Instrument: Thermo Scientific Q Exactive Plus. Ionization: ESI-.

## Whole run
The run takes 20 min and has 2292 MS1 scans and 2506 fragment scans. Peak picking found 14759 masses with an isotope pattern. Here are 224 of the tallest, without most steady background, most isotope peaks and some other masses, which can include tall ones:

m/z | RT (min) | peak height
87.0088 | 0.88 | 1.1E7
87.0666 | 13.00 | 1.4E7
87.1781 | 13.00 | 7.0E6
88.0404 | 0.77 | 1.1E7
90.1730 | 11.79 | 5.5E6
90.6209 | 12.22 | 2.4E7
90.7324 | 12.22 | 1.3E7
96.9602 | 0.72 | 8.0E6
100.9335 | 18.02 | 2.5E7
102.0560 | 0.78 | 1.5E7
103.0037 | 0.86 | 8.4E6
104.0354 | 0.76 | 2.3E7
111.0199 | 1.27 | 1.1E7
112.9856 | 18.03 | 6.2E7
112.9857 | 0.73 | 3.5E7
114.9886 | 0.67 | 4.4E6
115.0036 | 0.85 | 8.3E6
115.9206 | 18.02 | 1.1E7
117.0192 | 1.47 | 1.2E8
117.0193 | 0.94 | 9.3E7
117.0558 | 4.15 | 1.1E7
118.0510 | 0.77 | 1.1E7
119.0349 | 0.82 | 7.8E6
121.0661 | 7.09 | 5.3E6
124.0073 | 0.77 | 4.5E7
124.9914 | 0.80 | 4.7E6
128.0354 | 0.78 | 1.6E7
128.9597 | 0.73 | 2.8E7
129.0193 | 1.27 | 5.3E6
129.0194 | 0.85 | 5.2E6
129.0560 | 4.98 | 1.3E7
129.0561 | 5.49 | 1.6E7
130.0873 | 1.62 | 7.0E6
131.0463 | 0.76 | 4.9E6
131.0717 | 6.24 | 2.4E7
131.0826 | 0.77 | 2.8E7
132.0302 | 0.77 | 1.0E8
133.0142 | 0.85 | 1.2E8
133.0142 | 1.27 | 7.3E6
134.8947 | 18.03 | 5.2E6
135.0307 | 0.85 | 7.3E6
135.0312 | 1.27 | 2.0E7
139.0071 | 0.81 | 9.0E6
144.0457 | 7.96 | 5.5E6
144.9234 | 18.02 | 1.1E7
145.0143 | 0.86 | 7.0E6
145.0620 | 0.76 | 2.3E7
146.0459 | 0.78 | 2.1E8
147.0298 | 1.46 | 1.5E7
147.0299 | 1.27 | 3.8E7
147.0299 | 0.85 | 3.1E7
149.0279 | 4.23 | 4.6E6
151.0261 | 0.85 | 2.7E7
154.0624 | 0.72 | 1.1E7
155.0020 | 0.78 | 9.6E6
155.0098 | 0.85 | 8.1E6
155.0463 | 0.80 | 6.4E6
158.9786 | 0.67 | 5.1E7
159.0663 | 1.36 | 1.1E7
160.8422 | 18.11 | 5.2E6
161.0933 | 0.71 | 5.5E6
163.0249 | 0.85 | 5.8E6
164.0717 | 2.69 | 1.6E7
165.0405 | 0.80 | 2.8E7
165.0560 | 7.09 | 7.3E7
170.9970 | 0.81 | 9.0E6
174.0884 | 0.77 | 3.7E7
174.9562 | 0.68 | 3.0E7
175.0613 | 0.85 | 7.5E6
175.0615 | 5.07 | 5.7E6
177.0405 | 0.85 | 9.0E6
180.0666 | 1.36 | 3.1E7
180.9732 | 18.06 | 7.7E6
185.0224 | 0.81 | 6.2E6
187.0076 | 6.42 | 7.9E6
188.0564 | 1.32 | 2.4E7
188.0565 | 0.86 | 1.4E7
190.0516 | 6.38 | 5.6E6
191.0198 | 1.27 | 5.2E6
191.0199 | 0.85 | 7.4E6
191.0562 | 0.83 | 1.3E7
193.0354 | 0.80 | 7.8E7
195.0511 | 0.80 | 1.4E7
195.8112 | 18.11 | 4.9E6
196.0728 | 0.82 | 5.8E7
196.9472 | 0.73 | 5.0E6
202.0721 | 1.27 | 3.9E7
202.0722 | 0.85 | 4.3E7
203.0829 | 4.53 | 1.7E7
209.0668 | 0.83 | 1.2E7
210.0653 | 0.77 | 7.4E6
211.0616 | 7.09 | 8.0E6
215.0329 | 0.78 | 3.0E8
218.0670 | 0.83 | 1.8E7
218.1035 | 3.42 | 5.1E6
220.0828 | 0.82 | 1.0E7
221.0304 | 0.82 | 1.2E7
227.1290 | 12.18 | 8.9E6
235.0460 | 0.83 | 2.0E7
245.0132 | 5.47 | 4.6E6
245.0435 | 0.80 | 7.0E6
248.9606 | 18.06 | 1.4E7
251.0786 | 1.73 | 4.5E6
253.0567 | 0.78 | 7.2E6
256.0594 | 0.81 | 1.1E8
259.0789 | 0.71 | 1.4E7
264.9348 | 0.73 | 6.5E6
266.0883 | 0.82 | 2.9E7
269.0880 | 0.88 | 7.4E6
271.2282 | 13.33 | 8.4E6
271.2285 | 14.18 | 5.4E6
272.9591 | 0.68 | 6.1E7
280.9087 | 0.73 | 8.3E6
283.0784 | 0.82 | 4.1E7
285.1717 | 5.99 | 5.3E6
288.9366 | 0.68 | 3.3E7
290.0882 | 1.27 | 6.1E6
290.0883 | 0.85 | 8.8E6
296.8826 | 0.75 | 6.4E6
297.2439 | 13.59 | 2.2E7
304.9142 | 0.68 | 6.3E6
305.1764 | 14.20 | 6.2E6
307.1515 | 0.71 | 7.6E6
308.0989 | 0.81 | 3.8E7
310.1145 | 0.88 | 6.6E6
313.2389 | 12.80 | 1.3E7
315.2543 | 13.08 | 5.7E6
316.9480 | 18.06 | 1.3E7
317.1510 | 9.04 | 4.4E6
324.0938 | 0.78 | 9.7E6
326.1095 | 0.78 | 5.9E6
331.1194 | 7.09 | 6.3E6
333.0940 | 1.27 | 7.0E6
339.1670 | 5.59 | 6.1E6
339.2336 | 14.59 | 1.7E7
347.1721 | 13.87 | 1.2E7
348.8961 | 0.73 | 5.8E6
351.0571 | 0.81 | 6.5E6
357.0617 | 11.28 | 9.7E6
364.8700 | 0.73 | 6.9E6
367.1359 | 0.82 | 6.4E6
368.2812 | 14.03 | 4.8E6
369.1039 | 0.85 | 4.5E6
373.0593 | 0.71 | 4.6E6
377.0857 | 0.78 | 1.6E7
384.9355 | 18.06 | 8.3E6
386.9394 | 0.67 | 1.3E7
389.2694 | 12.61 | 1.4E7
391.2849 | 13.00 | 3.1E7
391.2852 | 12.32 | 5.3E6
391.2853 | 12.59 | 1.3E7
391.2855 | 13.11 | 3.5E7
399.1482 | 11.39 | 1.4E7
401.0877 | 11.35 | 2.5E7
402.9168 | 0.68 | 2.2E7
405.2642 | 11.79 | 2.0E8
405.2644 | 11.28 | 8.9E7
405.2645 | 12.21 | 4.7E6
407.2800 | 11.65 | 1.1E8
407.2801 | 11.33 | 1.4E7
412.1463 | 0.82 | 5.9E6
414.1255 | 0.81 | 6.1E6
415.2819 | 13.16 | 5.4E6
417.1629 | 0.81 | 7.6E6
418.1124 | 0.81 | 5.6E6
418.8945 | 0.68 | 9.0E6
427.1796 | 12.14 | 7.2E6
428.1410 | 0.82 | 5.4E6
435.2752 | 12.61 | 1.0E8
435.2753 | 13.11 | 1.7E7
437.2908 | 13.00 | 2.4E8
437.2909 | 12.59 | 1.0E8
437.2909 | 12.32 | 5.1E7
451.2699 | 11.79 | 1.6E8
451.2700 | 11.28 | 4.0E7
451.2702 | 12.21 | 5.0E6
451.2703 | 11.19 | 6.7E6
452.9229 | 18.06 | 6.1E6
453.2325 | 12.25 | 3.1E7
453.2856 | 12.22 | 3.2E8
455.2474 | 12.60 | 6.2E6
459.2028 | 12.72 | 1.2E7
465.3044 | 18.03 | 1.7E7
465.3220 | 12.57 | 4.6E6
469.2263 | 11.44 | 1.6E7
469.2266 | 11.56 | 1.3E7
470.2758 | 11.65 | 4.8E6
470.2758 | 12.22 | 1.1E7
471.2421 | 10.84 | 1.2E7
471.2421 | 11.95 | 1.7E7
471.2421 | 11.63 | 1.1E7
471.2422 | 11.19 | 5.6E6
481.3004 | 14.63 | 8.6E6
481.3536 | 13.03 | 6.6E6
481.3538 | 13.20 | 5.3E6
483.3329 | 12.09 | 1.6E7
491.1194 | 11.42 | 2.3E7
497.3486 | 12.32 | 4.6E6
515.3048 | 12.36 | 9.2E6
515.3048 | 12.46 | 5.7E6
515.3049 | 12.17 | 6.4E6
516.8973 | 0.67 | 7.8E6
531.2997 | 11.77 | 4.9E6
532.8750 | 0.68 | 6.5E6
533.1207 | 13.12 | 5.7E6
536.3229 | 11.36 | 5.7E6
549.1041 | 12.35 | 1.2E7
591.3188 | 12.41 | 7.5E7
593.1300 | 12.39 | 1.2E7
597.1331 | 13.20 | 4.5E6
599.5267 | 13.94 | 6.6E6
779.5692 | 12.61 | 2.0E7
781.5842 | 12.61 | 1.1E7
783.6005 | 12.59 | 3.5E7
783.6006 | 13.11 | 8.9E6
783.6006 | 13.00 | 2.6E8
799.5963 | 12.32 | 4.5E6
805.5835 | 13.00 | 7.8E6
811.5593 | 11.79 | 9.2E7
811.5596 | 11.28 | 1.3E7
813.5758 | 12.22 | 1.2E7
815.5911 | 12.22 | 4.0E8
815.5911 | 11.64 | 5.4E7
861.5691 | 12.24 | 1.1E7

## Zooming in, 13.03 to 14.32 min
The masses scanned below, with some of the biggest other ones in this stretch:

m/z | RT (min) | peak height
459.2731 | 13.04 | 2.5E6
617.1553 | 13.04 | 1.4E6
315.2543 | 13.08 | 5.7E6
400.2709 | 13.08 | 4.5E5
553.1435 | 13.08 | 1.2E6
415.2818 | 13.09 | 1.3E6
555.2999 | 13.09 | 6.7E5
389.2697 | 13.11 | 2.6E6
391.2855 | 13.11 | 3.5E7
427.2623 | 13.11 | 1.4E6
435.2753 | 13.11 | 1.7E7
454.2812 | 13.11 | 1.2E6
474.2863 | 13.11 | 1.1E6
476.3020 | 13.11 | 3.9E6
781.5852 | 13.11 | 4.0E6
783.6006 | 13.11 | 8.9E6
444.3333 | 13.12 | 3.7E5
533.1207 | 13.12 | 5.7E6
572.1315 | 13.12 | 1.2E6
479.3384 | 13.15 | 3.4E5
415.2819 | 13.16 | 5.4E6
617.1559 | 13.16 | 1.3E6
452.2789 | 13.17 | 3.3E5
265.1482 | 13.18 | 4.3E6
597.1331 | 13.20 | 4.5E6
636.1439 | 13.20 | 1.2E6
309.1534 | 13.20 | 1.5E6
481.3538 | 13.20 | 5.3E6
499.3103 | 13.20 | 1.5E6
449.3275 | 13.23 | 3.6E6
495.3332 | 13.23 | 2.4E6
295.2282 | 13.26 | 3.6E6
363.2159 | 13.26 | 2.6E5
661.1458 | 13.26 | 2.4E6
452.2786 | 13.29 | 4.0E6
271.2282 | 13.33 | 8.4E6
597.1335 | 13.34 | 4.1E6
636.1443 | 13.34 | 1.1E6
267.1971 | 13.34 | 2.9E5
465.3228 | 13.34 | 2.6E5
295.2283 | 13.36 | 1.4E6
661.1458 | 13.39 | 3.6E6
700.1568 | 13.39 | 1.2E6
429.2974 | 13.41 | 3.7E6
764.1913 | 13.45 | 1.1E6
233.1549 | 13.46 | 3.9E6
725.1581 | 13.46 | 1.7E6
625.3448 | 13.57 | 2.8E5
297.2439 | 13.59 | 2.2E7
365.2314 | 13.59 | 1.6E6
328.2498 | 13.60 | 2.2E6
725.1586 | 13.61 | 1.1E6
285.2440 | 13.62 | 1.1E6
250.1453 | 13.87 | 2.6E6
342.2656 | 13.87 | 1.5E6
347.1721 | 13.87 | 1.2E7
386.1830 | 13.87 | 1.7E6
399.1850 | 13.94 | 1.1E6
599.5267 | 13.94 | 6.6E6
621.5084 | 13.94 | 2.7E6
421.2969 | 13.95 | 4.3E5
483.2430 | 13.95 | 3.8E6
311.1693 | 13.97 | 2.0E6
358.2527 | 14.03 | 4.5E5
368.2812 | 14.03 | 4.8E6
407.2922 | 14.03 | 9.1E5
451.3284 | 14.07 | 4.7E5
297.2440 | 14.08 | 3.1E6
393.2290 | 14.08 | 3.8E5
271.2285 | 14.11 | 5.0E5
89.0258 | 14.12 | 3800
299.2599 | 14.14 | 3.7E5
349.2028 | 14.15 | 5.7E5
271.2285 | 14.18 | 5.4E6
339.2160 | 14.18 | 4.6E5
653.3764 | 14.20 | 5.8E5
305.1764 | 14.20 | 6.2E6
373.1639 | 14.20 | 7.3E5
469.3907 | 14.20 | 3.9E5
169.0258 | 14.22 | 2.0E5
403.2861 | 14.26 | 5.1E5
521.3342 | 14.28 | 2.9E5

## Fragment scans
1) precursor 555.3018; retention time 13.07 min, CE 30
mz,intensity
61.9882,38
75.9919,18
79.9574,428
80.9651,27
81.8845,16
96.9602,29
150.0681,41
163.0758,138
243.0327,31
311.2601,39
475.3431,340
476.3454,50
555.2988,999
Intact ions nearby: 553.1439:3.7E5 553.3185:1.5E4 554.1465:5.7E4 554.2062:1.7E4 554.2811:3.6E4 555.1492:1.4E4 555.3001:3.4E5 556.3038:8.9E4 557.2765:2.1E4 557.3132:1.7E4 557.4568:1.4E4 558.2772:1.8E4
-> C29H47O8S-; most likely C29H48O8S as [M-H]-. No structure assigned. Likely class: Prenol lipids.
Peak formulas, by exact mass:
- 555.2988 = precursor
- 475.3431 = C29H47O5- (SO3 lost)
- 311.2601 = C19H35O3-
- 243.0327 = C10H11O5S-
- 163.0758 = C10H11O2-
- 96.9602 = HO4S-
- 80.9651 = HO3S-

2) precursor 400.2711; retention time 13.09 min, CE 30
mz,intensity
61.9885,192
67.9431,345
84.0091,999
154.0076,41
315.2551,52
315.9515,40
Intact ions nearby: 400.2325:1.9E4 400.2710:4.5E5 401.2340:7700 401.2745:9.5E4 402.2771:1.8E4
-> The ion is C21H38NO6-.
Peak formulas, by exact mass:
- 315.2551 = C18H35O4- (C3H3NO2 lost)
- 84.0091 = C3H2NO2-

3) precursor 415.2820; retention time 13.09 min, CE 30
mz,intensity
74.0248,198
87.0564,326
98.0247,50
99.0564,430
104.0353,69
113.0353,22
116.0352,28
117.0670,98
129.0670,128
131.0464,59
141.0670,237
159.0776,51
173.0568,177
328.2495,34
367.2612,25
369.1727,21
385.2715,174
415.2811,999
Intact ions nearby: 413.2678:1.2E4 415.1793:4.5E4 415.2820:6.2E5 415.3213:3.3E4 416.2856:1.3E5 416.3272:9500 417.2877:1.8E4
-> C21H39N2O6-; most likely C21H40N2O6 as [M-H]-. No structure assigned. Likely class: Carboxylic acids and derivatives.
Possible structures for C21H40N2O6 [M-H]- (probability):
- CCCCCCCCCCCCCC(O)CC(=O)NCC(=O)NC(CO)C(=O)O (in silico), p=0.15
- CC(C)CCCCCCCCCCC(O)CC(=O)NCC(=O)NC(CO)C(=O)O (in silico), p=0.03
- none of these, p=0.82
Peak formulas, by exact mass:
- 415.2811 = precursor
- 385.2715 = C20H37N2O5- (CH2O lost)
- 367.2612 = C20H35N2O4- (CH4O2 lost)
- 328.2495 = C18H34NO4- (C3H5NO2 lost)
- 173.0568 = C6H9N2O4-
- 159.0776 = C6H11N2O3-
- 141.0670 = C6H9N2O2-
- 131.0464 = C4H7N2O3-
- 129.0670 = C5H9N2O2-
- 117.0670 = C4H9N2O2-
- 116.0352 = C4H6NO3-
- 113.0353 = C4H5N2O2-
- 104.0353 = C3H6NO3-
- 99.0564 = C4H7N2O-
- 98.0247 = C4H4NO2-
- 87.0564 = C3H7N2O-
- 74.0248 = C2H4NO2-

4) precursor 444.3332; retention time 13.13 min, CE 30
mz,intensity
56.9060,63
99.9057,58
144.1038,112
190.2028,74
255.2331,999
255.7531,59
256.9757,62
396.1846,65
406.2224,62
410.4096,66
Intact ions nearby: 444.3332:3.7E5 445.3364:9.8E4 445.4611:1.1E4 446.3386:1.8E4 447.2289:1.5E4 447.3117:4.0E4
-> The ion is C24H46NO6-.
Peak formulas, by exact mass:
- 255.2331 = C16H31O2-
- 144.1038 = C7H14NO2-

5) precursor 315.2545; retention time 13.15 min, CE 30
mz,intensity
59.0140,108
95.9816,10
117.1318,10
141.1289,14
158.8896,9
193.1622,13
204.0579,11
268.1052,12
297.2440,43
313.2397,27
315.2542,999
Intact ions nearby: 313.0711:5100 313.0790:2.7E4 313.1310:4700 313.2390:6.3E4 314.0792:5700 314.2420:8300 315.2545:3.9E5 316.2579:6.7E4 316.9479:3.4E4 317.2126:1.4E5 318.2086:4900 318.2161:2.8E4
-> The ion is C18H35O4-. Likely class: Fatty Acyls.
Peak formulas, by exact mass:
- 315.2542 = precursor
- 297.2440 = C18H33O3- (H2O lost)
- 141.1289 = C9H17O-
- 59.0140 = C2H3O2-

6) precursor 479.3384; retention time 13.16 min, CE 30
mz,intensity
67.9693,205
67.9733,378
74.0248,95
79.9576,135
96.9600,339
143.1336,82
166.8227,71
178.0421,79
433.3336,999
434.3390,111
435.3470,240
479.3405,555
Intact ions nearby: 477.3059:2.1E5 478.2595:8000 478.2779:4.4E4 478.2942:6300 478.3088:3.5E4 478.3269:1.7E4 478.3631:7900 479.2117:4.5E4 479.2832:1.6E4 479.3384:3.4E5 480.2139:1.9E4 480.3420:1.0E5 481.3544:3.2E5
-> The ion is C28H47O6-.
Peak formulas, by exact mass:
- 479.3405 = precursor
- 435.3470 = C27H47O4- (CO2 lost)
- 433.3336 = C27H45O4- (CH2O2 lost)

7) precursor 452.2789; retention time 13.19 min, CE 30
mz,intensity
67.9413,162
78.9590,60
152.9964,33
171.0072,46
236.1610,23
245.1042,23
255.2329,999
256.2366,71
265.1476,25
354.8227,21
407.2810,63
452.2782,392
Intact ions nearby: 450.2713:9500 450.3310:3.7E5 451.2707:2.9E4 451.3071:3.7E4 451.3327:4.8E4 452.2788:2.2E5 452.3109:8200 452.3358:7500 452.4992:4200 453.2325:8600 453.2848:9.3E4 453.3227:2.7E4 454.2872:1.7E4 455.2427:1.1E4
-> Probably LPE 16:0, C21H44NO7P, as [M-H]-.
Peak formulas, by exact mass:
- 452.2782 = precursor
- 255.2329 = C16H31O2-
- 171.0072 = C3H8O6P-
- 78.9590 = O3P-

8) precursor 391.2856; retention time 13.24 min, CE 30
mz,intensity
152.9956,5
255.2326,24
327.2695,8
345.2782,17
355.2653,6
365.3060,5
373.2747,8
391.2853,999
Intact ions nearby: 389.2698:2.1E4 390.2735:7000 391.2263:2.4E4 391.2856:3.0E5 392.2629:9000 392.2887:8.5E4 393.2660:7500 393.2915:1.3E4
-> The ion is C24H39O4-. Likely class: Steroids and steroid derivatives.
Peak formulas, by exact mass:
- 391.2853 = precursor
- 373.2747 = C24H37O3- (H2O lost)
- 355.2653 = C24H35O2- (2 H2O lost)
- 345.2782 = C23H37O2- (CH2O2 lost)
- 327.2695 = C23H35O- (CH2O2 + H2O lost)
- 255.2326 = C16H31O2-

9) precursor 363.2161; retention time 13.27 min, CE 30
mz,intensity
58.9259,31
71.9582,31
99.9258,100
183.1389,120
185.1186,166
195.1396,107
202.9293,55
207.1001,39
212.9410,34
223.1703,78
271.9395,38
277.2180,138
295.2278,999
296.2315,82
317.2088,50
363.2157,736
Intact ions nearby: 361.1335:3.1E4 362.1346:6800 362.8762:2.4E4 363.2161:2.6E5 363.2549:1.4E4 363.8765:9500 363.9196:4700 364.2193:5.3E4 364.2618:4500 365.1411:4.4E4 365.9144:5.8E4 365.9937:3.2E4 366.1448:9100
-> Ion formula probably C19H32NaO5-. Another ion of the same compound would help confirm this.
Peak formulas, by exact mass:
- 363.2157 = precursor
- 317.2088 = C18H30NaO3- (CH2O2 lost)
- 295.2278 = C18H31O3- (CHNaO2 lost)
- 277.2180 = C18H29O2- (CH3NaO3 lost)
- 223.1703 = C14H23O2-
- 195.1396 = C12H19O2-
- 185.1186 = C10H17O3-
- 183.1389 = C11H19O2-

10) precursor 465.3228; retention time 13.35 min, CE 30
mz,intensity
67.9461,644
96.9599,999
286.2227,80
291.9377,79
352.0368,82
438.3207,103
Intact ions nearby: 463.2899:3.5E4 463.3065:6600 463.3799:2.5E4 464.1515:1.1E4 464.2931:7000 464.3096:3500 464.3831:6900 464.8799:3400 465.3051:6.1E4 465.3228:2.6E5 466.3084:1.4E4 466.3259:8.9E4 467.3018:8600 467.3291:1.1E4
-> Ion formula probably C27H45O6-. Another ion of the same compound would help confirm this. Some main peaks are unassigned, so the spectrum may be mixed.

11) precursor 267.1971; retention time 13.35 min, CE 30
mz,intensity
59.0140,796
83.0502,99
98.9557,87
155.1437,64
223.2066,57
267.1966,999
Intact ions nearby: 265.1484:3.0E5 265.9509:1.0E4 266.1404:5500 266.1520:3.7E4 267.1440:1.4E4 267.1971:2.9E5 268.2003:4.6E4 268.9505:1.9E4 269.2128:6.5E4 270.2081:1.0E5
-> Tentatively the lipid FA 16:2;O (C16H28O3, [M-H]-).
Peak formulas, by exact mass:
- 267.1966 = precursor
- 223.2066 = C15H27O- (CO2 lost)
- 155.1437 = C10H19O-
- 83.0502 = C5H7O-
- 59.0140 = C2H3O2-

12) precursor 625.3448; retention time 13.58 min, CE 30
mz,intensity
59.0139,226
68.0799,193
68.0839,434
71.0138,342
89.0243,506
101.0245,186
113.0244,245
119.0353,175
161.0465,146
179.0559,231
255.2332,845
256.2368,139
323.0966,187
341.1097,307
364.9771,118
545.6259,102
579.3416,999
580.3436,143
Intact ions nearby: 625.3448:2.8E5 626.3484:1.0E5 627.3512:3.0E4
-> The ion is C29H53O14-.
Peak formulas, by exact mass:
- 341.1097 = C12H21O11-
- 323.0966 = C12H19O10-
- 255.2332 = C16H31O2-
- 179.0559 = C6H11O6-
- 119.0353 = C4H7O4-
- 113.0244 = C5H5O3-
- 101.0245 = C4H5O3-
- 89.0243 = C3H5O3-
- 71.0138 = C3H3O2-
- 59.0139 = C2H3O2-

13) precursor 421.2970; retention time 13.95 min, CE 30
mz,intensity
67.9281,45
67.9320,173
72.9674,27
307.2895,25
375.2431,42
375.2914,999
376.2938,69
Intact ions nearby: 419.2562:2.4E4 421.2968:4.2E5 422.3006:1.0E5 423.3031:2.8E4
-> The ion is C25H41O5-. A better scan would help confirm this.
Peak formulas, by exact mass:
- 375.2914 = C24H39O3- (CH2O2 lost)

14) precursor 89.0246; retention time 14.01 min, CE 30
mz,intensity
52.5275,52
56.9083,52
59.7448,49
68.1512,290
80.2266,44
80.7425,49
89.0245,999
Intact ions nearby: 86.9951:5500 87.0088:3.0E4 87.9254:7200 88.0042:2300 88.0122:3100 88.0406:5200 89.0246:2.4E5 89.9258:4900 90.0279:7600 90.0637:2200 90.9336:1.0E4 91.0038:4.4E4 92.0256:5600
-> The ion is C3H5O3-. A better scan would help confirm this.

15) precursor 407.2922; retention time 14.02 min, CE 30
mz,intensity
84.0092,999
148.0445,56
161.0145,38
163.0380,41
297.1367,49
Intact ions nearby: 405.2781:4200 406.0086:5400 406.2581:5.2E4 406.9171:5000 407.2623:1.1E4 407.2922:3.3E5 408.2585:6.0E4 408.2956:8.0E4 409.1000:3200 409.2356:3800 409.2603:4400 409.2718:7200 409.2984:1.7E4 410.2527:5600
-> Ion formula probably C21H41O7-. What was isolated is the M+2 isotope of that ion.

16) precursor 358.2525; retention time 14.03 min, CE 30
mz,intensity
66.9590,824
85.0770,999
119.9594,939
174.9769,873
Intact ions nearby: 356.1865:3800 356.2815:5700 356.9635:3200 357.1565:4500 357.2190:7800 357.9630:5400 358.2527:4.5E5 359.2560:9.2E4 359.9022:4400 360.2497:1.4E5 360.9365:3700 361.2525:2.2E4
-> The ion is C20H37ClNO2-. Another ion of the same compound would help confirm this. Some main peaks are unassigned, so the spectrum may be mixed.

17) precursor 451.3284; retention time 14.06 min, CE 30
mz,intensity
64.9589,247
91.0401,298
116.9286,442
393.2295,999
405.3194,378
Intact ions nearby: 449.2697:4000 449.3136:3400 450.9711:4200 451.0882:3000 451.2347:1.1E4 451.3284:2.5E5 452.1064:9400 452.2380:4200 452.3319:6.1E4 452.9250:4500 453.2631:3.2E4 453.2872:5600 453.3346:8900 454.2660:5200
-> Ion formula probably C23H47O8-. A better scan would help confirm this. Some main peaks are unassigned, so the spectrum may be mixed.

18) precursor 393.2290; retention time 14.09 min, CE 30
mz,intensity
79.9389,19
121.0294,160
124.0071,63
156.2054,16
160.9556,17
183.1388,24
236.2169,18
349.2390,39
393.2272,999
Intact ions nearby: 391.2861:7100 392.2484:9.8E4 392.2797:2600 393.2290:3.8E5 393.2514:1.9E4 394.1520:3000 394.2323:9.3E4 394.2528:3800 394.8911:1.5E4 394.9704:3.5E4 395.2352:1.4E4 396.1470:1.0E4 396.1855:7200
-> Ion formula probably C22H33O6-.
Peak formulas, by exact mass:
- 393.2272 = precursor
- 349.2390 = C21H33O4- (CO2 lost)
- 183.1388 = C11H19O2-
- 121.0294 = C7H5O2-

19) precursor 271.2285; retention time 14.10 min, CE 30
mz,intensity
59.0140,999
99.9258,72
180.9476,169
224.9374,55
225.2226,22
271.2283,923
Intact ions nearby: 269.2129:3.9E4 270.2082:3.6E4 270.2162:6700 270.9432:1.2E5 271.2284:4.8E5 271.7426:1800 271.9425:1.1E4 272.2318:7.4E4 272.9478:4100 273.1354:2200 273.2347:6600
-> The ion is C16H31O3-. Likely class: Fatty Acyls.
Peak formulas, by exact mass:
- 271.2283 = precursor
- 59.0140 = C2H3O2-

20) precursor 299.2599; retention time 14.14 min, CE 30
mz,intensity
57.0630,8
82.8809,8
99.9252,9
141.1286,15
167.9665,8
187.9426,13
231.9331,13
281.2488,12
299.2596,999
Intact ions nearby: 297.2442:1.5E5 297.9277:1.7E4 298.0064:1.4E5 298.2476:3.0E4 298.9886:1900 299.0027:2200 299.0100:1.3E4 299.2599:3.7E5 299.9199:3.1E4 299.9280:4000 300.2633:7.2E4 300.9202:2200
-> The ion is C18H35O3-.

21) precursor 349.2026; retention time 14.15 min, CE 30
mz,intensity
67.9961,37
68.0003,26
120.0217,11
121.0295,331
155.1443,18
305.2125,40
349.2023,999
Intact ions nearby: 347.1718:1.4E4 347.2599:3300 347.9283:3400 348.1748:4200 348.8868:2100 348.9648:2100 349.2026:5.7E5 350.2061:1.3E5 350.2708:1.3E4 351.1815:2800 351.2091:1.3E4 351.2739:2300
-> C20H29O5-; most likely C20H30O5 as [M-H]-. No structure assigned. Likely class: Benzene and substituted derivatives.
Possible structures for C20H30O5 [M-H]- (probability):
- CCCCCCCCCCOCCOC(=O)c1ccc(C(=O)O)cc1 (in silico), p=0.14
- none of these, p=0.86
Peak formulas, by exact mass:
- 349.2023 = precursor
- 305.2125 = C19H29O3- (CO2 lost)
- 155.1443 = C10H19O-
- 121.0295 = C7H5O2-

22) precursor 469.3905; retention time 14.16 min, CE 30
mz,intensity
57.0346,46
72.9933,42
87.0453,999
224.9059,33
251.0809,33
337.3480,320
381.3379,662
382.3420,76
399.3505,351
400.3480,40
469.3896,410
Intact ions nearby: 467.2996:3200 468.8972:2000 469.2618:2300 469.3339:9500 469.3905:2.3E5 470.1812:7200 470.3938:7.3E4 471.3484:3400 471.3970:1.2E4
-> Ion formula probably C28H53O5-.
Peak formulas, by exact mass:
- 469.3896 = precursor
- 381.3379 = C24H45O3- (C4H8O2 lost)
- 337.3480 = C23H45O-
- 87.0453 = C4H7O2-
- 72.9933 = C2HO3-
- 57.0346 = C3H5O-

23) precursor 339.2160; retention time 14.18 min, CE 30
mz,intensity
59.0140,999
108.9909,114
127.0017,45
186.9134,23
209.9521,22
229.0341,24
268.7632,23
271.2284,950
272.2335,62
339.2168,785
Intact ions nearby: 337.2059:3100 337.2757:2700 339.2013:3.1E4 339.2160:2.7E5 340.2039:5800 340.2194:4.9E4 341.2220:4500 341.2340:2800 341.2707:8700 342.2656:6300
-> Tentatively 3-Hydroxyhexadecanoic acid, CCCCCCCCCCCCCC(O)CC(=O)O or a related isomer (C16H32O3, [M-H+HCOONa]-). Likely class: Fatty Acyls. Another ion of the same compound would help confirm this.
Peak formulas, by exact mass:
- 339.2168 = precursor
- 271.2284 = C16H31O3- (CHNaO2 lost)
- 127.0017 = C3H4NaO4-
- 108.9909 = C3H2NaO3-
- 59.0140 = C2H3O2-

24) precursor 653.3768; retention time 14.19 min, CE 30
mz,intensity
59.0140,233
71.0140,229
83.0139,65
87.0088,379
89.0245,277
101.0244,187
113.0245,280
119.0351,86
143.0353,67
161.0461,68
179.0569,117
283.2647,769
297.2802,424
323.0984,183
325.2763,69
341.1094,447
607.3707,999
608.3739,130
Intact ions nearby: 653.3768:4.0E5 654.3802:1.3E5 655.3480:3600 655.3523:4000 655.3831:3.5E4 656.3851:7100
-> The ion is C31H57O14-.
Peak formulas, by exact mass:
- 607.3707 = C30H55O12- (CH2O2 lost)
- 341.1094 = C12H21O11-
- 325.2763 = C20H37O3-
- 323.0984 = C12H19O10-
- 297.2802 = C19H37O2-
- 283.2647 = C18H35O2-
- 179.0569 = C6H11O6-
- 161.0461 = C6H9O5-
- 143.0353 = C6H7O4-
- 119.0351 = C4H7O4-
- 113.0245 = C5H5O3-
- 101.0244 = C4H5O3-
- 89.0245 = C3H5O3-
- 87.0088 = C3H3O3-
- 83.0139 = C4H3O2-
- 71.0140 = C3H3O2-
- 59.0140 = C2H3O2-

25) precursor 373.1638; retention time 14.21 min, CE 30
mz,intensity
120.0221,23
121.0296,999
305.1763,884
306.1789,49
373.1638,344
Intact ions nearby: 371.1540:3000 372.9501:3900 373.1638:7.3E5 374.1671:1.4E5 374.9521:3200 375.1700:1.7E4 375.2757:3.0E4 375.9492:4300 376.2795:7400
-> C19H26NaO6-; most likely C18H26O4 as [M-H+HCOONa]-. No structure assigned. Likely class: Benzene and substituted derivatives. Another ion of the same compound would help confirm this.
Peak formulas, by exact mass:
- 373.1638 = precursor
- 305.1763 = C18H25O4- (CHNaO2 lost)
- 121.0296 = C7H5O2-

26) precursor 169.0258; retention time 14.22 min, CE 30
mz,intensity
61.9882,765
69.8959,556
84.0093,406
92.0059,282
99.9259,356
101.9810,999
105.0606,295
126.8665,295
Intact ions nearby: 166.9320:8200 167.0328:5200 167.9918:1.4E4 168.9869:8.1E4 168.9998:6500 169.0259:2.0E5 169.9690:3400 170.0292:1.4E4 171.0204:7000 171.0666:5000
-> Ion formula probably C6H5N2O4-. Some main peaks are unassigned, so the spectrum may be mixed.

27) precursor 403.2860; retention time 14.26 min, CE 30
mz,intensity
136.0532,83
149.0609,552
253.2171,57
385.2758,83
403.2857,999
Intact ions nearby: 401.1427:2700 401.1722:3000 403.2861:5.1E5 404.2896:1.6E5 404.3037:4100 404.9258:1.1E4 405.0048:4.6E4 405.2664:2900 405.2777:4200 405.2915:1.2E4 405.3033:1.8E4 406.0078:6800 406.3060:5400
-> The ion is C25H39O4-. Likely class: Prenol lipids. Possibly formed in the source.
Peak formulas, by exact mass:
- 403.2857 = precursor
- 385.2758 = C25H37O3- (H2O lost)
- 253.2171 = C16H29O2-
- 149.0609 = C9H9O2-
- 136.0532 = C8H8O2-•

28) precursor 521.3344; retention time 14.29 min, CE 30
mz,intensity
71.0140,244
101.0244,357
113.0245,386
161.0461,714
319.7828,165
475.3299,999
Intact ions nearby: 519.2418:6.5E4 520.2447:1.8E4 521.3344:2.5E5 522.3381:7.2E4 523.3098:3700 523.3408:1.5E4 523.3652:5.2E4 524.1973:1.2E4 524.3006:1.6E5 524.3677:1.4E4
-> The ion is C26H49O10-.
Peak formulas, by exact mass:
- 475.3299 = C25H47O8- (CH2O2 lost)
- 161.0461 = C6H9O5-
- 113.0245 = C5H5O3-
- 101.0244 = C4H5O3-
- 71.0140 = C3H3O2-

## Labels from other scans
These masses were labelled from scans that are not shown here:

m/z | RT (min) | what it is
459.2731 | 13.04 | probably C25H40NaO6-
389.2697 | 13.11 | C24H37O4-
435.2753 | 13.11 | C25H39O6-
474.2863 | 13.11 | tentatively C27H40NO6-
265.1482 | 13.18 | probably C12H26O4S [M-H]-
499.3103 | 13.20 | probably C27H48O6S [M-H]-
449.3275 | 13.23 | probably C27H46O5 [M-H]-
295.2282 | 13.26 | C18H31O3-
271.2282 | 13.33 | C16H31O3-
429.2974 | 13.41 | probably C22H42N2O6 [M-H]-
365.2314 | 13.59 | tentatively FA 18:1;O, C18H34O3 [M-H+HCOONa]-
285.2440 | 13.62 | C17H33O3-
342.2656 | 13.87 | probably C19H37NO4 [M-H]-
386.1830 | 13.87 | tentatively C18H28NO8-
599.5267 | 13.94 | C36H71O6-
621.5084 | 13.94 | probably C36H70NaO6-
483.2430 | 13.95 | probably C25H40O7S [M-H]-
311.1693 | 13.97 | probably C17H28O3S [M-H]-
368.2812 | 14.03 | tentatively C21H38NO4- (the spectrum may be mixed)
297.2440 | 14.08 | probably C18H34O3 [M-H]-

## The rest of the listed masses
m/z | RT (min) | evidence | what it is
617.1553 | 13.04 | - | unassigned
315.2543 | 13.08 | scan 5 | C18H35O4-
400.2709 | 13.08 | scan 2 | C21H38NO6-
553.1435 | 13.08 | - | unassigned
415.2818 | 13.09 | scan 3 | probably C21H40N2O6 [M-H]-
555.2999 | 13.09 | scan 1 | probably C29H48O8S [M-H]-
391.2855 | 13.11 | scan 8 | C24H39O4-, which with 427.2623 and 454.2812 fits [M-H]- of C24H40O4
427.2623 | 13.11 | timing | probably [M+Cl]- of the molecule that gives 391.2855 (C24H40O4)
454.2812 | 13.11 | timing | probably [M+NO3]- of the molecule that gives 391.2855 (C24H40O4)
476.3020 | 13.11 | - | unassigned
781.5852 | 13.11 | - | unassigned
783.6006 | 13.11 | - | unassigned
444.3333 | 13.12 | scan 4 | C24H46NO6-
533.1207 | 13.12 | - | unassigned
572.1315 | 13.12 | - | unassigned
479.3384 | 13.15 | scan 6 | C28H47O6-
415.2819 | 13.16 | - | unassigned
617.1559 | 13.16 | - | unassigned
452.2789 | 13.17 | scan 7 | likely LPE 16:0, C21H44NO7P [M-H]-
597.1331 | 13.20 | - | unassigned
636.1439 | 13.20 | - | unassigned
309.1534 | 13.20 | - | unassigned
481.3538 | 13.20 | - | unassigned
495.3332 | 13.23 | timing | probably [M+HCOO]- of the molecule that gives 449.3275 (C27H46O5)
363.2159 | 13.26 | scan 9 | tentatively C19H32NaO5-
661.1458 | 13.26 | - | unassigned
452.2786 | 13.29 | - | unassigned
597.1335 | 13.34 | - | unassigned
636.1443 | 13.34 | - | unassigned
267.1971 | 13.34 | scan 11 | tentatively FA 16:2;O, C16H28O3 [M-H]-
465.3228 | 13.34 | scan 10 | tentatively C27H45O6- (the spectrum may be mixed)
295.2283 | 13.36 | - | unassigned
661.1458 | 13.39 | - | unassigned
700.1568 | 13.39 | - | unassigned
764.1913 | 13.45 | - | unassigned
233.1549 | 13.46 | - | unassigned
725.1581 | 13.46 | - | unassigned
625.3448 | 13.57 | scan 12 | C29H53O14-
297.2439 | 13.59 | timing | probably [M-H]- of the molecule that gives 365.2314 (tentatively FA 18:1;O)
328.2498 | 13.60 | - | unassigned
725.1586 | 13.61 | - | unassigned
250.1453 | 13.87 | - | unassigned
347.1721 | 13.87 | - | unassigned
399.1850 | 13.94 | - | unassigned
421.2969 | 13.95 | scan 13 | probably C25H41O5-
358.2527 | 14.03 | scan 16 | probably C20H37ClNO2- (the spectrum may be mixed)
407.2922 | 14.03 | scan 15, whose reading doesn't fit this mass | unassigned
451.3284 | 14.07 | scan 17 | tentatively C23H47O8- (the spectrum may be mixed)
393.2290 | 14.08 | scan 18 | tentatively C22H33O6-
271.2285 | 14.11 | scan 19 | C16H31O3-
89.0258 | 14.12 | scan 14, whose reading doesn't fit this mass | unassigned
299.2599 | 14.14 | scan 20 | probably C18H35O3-
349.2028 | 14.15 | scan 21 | probably C20H30O5 [M-H]-
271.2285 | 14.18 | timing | probably [M-H]- of the molecule that gives 339.2160 (tentatively 3-Hydroxyhexadecanoic acid or an isomer)
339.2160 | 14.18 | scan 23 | tentatively 3-Hydroxyhexadecanoic acid or an isomer, C16H32O3 [M-H+HCOONa]-
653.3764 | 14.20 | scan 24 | C31H57O14-
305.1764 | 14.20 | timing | probably [M-H]- of the molecule that gives 373.1639 (C18H26O4)
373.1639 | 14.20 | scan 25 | probably C18H26O4 [M-H+HCOONa]-
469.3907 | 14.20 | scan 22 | tentatively C28H53O5-
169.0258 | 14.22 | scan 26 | tentatively C6H5N2O4- (the spectrum may be mixed)
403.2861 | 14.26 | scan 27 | C25H39O4-
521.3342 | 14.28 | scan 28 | C26H49O10-

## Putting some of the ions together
- At 13.11 min, 3 masses probably come from one molecule, C24H40O4: 391.2855 [M-H]-, 427.2623 [M+Cl]- and 454.2812 [M+NO3]-.
- At 13.23 min, 2 masses probably come from one molecule, C27H46O5: 449.3275 [M-H]- and 495.3332 [M+HCOO]-.
- At 13.59 min, 2 masses probably come from one molecule, tentatively FA 18:1;O (C18H34O3): 365.2314 [M-H+HCOONa]- and 297.2439 [M-H]-.
- At 14.18 min, 2 masses probably come from one molecule, tentatively 3-Hydroxyhexadecanoic acid or an isomer (C16H32O3): 339.2160 [M-H+HCOONa]- and 271.2285 [M-H]-.
- At 14.20 min, 2 masses probably come from one molecule, C18H26O4: 373.1639 [M-H+HCOONa]- and 305.1764 [M-H]-.